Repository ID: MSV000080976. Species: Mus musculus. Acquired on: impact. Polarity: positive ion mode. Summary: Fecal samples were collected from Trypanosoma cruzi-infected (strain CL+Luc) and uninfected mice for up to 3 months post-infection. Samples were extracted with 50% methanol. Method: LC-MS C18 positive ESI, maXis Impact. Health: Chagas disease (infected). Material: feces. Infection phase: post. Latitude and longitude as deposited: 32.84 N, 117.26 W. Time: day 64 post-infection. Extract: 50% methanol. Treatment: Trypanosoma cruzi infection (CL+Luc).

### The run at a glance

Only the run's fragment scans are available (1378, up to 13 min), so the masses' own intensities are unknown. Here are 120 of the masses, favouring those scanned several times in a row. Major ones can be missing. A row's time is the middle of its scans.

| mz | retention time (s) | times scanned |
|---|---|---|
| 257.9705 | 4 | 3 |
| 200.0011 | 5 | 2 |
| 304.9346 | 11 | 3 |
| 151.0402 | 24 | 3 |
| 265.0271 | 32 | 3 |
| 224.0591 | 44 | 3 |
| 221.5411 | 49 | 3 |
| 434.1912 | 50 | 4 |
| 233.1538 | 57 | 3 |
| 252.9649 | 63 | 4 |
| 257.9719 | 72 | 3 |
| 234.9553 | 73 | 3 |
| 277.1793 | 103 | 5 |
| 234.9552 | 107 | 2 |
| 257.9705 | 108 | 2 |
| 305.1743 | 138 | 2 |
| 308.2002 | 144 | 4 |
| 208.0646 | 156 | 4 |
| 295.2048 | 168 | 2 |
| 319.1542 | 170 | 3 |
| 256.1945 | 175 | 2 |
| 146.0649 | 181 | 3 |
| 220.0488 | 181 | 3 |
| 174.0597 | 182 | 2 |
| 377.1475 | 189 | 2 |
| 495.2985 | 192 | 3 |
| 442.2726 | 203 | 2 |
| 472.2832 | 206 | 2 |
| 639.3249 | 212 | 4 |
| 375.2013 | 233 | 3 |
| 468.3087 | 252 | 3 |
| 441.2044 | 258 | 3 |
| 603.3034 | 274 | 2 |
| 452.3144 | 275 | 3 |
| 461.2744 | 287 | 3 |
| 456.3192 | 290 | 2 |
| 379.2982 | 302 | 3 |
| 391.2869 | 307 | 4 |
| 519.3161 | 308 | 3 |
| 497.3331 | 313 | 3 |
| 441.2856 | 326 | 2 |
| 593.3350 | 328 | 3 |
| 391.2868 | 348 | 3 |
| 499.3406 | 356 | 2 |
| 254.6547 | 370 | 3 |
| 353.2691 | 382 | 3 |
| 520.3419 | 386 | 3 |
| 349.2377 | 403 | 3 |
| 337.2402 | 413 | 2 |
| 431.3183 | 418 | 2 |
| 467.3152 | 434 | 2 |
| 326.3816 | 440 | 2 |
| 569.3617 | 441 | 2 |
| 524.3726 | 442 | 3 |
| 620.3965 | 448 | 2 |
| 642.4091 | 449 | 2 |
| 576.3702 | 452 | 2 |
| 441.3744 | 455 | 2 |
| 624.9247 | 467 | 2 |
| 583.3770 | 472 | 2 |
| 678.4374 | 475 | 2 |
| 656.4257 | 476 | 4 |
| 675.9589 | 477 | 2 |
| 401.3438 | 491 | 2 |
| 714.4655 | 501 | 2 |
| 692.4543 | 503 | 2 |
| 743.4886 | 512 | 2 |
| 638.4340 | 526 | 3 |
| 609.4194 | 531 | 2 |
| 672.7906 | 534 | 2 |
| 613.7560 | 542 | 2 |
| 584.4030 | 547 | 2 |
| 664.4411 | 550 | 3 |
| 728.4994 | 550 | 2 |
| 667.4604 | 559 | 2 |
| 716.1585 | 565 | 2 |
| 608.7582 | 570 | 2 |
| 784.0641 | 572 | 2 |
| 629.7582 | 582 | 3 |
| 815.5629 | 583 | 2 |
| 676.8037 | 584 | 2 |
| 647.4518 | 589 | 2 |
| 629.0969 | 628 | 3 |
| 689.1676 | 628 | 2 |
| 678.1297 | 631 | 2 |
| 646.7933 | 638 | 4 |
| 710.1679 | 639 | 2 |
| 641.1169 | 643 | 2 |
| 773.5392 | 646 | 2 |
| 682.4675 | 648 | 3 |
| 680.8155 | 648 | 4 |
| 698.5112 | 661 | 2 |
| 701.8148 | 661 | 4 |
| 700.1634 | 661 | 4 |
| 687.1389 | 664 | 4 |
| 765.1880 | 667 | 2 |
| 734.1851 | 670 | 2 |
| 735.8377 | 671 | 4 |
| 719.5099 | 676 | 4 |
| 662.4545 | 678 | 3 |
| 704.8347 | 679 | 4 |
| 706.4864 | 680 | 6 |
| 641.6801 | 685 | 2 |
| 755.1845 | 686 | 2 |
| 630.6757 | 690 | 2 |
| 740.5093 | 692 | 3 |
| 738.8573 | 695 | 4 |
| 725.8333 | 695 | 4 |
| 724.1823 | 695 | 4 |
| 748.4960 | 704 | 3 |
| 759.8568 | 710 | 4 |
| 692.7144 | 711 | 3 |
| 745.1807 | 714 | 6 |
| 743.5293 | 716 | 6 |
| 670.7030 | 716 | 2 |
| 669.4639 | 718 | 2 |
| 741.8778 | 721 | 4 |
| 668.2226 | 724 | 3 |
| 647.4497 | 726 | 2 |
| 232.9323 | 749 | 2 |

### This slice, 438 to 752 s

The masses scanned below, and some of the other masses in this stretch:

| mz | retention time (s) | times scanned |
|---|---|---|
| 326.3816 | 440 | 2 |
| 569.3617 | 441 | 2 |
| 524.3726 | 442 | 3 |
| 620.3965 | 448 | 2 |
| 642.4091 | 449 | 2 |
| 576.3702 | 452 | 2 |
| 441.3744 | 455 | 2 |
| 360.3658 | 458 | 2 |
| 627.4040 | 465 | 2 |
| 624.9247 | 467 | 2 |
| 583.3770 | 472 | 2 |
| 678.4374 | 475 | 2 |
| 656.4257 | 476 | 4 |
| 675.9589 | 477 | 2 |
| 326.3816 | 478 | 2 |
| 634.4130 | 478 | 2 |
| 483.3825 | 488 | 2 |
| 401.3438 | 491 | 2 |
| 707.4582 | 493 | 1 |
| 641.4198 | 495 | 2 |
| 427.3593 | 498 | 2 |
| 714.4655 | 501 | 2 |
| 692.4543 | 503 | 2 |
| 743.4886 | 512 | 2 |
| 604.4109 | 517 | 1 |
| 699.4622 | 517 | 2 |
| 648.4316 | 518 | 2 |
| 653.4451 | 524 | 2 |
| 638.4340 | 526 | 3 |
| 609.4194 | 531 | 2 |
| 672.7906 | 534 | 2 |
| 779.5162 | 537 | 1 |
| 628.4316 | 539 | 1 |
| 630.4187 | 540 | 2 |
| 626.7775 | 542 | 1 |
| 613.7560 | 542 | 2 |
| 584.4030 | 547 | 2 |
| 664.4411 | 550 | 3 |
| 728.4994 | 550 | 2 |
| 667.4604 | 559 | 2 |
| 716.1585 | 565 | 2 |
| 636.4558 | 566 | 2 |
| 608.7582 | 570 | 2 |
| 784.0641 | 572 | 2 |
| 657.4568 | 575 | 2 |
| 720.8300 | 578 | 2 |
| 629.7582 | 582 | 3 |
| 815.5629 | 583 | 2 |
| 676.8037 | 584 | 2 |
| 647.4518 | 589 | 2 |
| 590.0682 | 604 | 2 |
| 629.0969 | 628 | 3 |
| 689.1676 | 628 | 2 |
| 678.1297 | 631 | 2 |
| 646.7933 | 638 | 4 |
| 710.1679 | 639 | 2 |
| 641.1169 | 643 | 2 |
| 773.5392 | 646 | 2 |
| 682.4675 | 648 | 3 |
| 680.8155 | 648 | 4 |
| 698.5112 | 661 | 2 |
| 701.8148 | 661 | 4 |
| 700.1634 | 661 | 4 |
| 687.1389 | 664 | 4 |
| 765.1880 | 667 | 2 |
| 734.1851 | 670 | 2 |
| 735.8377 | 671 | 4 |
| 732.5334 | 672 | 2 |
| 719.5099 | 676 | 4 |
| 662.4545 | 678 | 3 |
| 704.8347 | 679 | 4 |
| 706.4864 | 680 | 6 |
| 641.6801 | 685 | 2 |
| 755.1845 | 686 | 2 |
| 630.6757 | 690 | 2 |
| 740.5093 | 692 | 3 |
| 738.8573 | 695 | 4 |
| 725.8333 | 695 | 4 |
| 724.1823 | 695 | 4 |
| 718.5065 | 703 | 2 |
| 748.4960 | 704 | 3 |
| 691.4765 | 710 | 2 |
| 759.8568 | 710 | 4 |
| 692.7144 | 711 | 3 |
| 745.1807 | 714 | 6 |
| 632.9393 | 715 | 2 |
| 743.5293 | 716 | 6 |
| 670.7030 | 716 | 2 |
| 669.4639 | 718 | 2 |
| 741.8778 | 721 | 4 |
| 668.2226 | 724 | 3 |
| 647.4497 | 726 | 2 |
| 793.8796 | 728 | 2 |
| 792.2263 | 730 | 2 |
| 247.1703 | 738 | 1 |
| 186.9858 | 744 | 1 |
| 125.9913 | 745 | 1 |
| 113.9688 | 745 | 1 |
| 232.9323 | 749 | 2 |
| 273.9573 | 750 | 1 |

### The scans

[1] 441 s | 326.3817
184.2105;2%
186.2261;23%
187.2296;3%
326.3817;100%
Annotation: Composition C22H48N+; not identified further. This scan alone may not settle the call.

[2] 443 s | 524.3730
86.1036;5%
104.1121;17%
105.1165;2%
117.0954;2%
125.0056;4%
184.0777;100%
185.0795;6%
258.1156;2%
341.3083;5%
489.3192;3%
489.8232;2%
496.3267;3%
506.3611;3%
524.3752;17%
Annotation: Composition C26H55NO7P+; not identified further. Likely class: Glycerophospholipids. This scan alone may not settle the call.
Fragment ions:
  184.0777 C12H10NO+
  341.3083 C21H41O3+ (loss of C5H14NO4P)
  524.3752 precursor

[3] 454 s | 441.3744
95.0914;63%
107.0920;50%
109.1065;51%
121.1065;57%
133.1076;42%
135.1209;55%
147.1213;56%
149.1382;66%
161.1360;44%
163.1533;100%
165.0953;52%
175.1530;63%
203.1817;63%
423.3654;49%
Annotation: Composition C30H49O2+; not identified further. Some main peaks are unassigned, so the spectrum may be mixed.

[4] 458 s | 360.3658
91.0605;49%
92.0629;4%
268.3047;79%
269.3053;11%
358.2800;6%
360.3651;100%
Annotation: Tentative composition C25H46N+. This scan alone may not settle the call. Some main peaks are unassigned, so the spectrum may be mixed.

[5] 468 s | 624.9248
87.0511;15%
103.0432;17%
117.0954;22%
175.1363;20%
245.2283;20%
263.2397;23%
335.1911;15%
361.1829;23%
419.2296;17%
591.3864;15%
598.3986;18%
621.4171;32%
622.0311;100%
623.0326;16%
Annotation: No annotation.

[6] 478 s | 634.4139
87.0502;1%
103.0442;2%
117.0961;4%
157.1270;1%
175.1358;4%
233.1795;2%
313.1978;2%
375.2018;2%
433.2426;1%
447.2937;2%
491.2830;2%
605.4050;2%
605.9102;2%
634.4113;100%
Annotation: Not annotated.

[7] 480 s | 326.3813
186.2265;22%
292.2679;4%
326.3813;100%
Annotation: Tentative composition C22H48N+. This scan alone may not settle the call.

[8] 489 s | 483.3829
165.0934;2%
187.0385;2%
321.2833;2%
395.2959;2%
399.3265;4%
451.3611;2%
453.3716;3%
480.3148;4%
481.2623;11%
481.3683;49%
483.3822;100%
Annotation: Tentative composition C30H52NaO3+. This scan alone may not settle the call.

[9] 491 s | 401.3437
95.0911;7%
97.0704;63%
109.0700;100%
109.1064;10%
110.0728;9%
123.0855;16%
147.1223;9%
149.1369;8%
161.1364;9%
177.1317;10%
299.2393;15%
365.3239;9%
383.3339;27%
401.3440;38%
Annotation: C27H45O2+; most likely C27H44O2 as [M+H]+. No structure assigned. Some main peaks are unassigned, so the spectrum may be mixed.

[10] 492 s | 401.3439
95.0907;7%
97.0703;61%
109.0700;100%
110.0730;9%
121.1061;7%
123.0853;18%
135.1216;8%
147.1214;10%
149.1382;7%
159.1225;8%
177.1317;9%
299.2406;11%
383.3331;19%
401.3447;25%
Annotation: C27H45O2+; most likely C27H44O2 as [M+H]+. No structure assigned. Some main peaks are unassigned, so the spectrum may be mixed.

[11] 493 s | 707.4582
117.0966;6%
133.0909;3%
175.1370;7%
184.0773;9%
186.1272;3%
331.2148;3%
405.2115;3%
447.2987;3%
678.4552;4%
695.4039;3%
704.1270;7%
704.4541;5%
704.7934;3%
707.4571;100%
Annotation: Tentative composition C34H68NaO13+. This scan alone may not settle the call.

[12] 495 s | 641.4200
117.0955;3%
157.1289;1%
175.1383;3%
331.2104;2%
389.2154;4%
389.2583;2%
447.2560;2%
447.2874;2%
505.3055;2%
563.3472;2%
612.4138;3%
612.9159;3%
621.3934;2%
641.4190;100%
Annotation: Not annotated.

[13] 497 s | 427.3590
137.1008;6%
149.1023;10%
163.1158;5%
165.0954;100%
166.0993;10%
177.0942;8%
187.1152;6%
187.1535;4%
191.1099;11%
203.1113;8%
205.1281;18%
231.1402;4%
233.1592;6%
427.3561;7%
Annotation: Composition C29H47O2+; not identified further. This scan alone may not settle the call. Some main peaks are unassigned, so the spectrum may be mixed.

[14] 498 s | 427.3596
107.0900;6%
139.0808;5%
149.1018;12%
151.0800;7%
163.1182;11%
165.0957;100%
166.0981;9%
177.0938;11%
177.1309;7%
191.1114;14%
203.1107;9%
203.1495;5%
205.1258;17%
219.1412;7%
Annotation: Composition C29H47O2+; not identified further. This scan alone may not settle the call. Some main peaks are unassigned, so the spectrum may be mixed.

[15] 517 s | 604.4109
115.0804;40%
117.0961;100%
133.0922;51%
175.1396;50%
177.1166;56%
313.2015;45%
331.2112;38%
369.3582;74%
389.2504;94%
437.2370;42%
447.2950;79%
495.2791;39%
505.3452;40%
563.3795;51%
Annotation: Not annotated.

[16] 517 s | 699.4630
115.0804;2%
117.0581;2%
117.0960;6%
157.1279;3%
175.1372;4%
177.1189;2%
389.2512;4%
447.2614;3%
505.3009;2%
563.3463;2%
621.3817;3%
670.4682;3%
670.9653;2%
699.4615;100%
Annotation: No confident match or formula.

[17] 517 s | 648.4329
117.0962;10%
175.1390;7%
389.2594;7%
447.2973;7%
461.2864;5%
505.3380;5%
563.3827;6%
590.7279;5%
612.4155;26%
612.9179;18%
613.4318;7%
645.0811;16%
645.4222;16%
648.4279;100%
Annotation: Precursor loses 2 H2O to 612.4155.

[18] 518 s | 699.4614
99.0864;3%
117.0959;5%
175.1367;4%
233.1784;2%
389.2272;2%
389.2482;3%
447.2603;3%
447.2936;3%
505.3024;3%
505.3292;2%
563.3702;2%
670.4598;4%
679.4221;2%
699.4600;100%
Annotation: Not annotated.

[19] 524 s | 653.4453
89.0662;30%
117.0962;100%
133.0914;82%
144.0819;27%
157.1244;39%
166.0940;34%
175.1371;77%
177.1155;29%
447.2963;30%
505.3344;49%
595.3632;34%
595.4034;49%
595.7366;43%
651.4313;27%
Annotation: By mass alone: 157.1244 C9H17O2+, 144.0819 C10H10N+.

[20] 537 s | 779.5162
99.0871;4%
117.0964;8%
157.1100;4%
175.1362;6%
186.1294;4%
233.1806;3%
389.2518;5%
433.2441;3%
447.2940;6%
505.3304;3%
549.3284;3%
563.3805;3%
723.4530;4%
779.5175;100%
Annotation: Precursor loses C4H8 to 723.4530.

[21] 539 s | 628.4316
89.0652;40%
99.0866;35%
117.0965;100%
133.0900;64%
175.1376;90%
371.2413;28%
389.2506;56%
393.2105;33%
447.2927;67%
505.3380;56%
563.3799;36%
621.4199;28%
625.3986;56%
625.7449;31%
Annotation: Likely siloxane background ion. This scan alone may not settle the call.

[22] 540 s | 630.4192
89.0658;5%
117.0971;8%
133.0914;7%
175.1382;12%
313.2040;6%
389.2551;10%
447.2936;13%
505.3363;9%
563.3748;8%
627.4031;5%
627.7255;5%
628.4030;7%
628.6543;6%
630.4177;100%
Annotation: Likely siloxane background ion. This scan alone may not settle the call.

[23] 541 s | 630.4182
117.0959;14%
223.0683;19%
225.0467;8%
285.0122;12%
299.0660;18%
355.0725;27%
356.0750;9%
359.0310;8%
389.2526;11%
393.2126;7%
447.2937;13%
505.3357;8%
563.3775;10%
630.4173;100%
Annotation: Likely siloxane background ion.

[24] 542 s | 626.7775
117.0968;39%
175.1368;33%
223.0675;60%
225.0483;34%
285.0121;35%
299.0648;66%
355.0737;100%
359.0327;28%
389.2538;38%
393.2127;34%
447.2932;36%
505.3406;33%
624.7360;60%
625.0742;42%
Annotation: Likely siloxane background ion.

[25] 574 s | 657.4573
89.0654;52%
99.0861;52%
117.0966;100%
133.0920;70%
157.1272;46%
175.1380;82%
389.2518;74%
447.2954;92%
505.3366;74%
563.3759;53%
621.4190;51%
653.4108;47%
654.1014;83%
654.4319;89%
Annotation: Tentative composition C34H66NaO10+. The call may need more than this one scan. Some main peaks are unassigned, so the spectrum may be mixed.

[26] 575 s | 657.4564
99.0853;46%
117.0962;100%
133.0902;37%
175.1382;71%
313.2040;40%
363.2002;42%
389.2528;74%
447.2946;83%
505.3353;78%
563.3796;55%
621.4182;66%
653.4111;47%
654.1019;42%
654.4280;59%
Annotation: Tentative composition C34H66NaO10+. The call may need more than this one scan. Some main peaks are unassigned, so the spectrum may be mixed.

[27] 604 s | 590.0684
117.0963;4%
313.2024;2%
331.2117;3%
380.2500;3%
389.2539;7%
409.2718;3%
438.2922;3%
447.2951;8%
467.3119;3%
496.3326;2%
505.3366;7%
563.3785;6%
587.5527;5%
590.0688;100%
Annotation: Likely inorganic or metal-containing ion. This scan alone may not settle the call.

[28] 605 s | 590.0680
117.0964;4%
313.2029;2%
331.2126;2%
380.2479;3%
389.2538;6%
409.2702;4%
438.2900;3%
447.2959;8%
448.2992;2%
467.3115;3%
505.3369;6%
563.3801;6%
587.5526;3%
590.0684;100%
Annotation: Likely inorganic or metal-containing ion. This scan alone may not settle the call.

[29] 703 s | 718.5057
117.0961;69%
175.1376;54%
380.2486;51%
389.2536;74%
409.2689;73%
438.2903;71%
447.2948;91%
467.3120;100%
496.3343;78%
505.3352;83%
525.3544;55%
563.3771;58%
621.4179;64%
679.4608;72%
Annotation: Formula candidates: C38H73NO9P+ 0.24.

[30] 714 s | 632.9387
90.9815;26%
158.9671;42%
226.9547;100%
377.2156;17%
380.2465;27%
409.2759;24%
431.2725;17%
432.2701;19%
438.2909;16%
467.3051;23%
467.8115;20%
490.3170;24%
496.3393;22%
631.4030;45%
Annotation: Likely inorganic or metal-containing ion. This scan alone may not settle the call.

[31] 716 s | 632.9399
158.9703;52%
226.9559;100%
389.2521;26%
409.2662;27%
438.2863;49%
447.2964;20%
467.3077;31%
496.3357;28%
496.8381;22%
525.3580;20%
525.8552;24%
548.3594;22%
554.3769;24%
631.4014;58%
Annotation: Likely inorganic or metal-containing ion. This scan alone may not settle the call.

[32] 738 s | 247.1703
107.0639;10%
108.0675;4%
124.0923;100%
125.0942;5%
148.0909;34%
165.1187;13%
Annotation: Tentative composition C12H19N6+. This scan alone may not settle the call. Some main peaks are unassigned, so the spectrum may be mixed.

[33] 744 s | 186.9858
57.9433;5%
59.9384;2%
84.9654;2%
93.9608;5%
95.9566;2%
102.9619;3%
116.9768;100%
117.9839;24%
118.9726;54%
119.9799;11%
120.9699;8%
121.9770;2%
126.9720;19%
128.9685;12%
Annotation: Likely inorganic or metal-containing ion.

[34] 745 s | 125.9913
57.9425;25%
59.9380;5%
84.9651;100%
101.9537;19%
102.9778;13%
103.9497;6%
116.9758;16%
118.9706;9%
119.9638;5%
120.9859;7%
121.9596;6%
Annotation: Likely inorganic or metal-containing ion.

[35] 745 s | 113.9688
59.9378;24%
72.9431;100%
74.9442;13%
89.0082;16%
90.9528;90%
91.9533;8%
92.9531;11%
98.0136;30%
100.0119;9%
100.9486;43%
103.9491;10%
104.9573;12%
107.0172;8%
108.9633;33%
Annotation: Likely inorganic or metal-containing ion.

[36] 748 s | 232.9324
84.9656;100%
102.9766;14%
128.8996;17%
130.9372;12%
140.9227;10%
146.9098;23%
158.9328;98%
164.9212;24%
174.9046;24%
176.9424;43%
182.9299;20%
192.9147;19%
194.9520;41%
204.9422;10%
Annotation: Likely inorganic or metal-containing ion.

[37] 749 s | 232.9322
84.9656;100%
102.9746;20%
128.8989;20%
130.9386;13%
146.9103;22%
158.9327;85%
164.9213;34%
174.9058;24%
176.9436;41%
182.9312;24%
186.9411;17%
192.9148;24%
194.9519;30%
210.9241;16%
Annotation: Likely inorganic or metal-containing ion.

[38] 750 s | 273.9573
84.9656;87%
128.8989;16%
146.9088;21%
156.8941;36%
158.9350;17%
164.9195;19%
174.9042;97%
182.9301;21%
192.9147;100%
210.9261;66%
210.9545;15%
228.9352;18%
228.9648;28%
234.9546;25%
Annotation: Likely inorganic or metal-containing ion.

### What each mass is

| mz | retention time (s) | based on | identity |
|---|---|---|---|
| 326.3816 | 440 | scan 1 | probably C22H48N+ |
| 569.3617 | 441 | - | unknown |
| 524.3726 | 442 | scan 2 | probably C26H55NO7P+ |
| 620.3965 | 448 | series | likely a PEG-type polymer or detergent, one of a series with steps of C2H4O |
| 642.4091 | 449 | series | likely a PEG-type polymer or detergent, one of a series with steps of C2H4O |
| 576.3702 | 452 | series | likely a PEG-type polymer or detergent, one of a series with steps of C2H4O |
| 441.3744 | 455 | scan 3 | probably C30H49O2+ (the spectrum may be mixed) |
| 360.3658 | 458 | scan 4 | tentatively C25H46N+ (the spectrum may be mixed) |
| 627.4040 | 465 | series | likely a PEG-type polymer or detergent, one of a series with steps of C2H4O |
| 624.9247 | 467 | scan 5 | unknown |
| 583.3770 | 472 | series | likely a PEG-type polymer or detergent, one of a series with steps of C2H4O |
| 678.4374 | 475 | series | likely a PEG-type polymer or detergent, one of a series with steps of C2H4O |
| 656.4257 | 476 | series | likely a PEG-type polymer or detergent, one of a series with steps of C2H4O |
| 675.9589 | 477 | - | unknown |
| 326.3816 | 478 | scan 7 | tentatively C22H48N+ |
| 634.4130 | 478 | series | likely a PEG-type polymer or detergent, one of a series with steps of C2H4O |
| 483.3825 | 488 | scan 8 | tentatively C30H52NaO3+ |
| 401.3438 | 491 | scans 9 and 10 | probably C27H44O2 [M+H]+ (the spectrum may be mixed) |
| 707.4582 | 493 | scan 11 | tentatively C34H68NaO13+, in a PEG-type series, so probably a contaminant |
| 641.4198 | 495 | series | likely a PEG-type polymer or detergent, one of a series with steps of C2H4O |
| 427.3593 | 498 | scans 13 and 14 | probably C29H47O2+ (the spectrum may be mixed) |
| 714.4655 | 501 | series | likely a PEG-type polymer or detergent, one of a series with steps of C2H4O |
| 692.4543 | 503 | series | likely a PEG-type polymer or detergent, one of a series with steps of C2H4O |
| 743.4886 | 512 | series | likely a PEG-type polymer or detergent, one of a series with steps of C2H4O |
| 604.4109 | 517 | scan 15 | unknown |
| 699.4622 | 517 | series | likely a PEG-type polymer or detergent, one of a series with steps of C2H4O |
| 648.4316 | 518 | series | likely a PEG-type polymer or detergent, one of a series with steps of C2H4O |
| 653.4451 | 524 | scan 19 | unknown |
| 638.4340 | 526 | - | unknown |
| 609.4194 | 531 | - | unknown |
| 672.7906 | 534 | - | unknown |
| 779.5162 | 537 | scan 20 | unknown |
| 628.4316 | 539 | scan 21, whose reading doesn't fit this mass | unknown |
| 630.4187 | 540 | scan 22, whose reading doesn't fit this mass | unknown |
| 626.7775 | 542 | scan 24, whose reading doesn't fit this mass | unknown |
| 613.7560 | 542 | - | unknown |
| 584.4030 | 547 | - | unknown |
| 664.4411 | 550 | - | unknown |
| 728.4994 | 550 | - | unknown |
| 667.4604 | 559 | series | likely a PEG-type polymer or detergent, one of a series with steps of C2H4O |
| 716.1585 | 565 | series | likely a PEG-type polymer or detergent, one of a series with steps of C2H4O |
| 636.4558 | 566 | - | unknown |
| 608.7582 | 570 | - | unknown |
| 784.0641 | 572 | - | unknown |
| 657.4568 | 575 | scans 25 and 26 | tentatively C34H66NaO10+ (the spectrum may be mixed), in a PEG-type series, so probably a contaminant |
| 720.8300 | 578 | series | likely a PEG-type polymer or detergent, one of a series with steps of C2H4O |
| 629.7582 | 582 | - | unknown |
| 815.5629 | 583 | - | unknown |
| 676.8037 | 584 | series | likely a PEG-type polymer or detergent, one of a series with steps of C2H4O |
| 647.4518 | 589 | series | likely a PEG-type polymer or detergent, one of a series with steps of C2H4O |
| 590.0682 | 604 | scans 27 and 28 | probably an inorganic or metal-containing ion |
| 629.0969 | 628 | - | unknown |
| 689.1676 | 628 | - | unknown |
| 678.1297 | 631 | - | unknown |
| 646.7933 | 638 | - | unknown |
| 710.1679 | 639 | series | likely a PEG-type polymer or detergent, one of a series with steps of C2H4O |
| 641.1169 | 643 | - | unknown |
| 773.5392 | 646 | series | likely a PEG-type polymer or detergent, one of a series with steps of C2H4O |
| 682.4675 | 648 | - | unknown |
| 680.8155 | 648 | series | likely a PEG-type polymer or detergent, one of a series with steps of C2H4O |
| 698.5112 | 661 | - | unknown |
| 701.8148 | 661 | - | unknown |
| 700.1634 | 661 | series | likely a PEG-type polymer or detergent, one of a series with steps of C2H4O |
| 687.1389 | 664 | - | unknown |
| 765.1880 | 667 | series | likely a PEG-type polymer or detergent, one of a series with steps of C2H4O |
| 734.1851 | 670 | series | likely a PEG-type polymer or detergent, one of a series with steps of C2H4O |
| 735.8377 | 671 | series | likely a PEG-type polymer or detergent, one of a series with steps of C2H4O |
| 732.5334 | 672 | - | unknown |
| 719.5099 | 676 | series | likely a PEG-type polymer or detergent, one of a series with steps of C2H4O |
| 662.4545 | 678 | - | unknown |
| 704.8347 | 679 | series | likely a PEG-type polymer or detergent, one of a series with steps of C2H4O |
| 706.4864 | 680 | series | likely a PEG-type polymer or detergent, one of a series with steps of C2H4O |
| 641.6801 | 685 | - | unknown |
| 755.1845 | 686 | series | likely a PEG-type polymer or detergent, one of a series with steps of C2H4O |
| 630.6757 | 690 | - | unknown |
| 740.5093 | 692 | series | likely a PEG-type polymer or detergent, one of a series with steps of C2H4O |
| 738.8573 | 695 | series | likely a PEG-type polymer or detergent, one of a series with steps of C2H4O |
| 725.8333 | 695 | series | likely a PEG-type polymer or detergent, one of a series with steps of C2H4O |
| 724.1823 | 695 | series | likely a PEG-type polymer or detergent, one of a series with steps of C2H4O |
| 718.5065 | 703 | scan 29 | unknown |
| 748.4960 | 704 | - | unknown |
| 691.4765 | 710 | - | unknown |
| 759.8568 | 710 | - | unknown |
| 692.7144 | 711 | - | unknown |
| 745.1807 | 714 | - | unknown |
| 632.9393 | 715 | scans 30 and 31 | probably an inorganic or metal-containing ion |
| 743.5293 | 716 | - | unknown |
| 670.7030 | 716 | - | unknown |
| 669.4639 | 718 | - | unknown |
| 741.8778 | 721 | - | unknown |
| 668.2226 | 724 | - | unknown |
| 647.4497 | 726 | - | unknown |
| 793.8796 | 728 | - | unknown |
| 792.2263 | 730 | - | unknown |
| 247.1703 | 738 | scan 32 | tentatively C12H19N6+ (the spectrum may be mixed) |
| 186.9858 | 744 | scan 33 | probably an inorganic or metal-containing ion |
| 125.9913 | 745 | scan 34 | probably an inorganic or metal-containing ion |
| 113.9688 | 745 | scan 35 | probably an inorganic or metal-containing ion |
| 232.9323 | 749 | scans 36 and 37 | probably an inorganic or metal-containing ion |
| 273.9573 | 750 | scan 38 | probably an inorganic or metal-containing ion |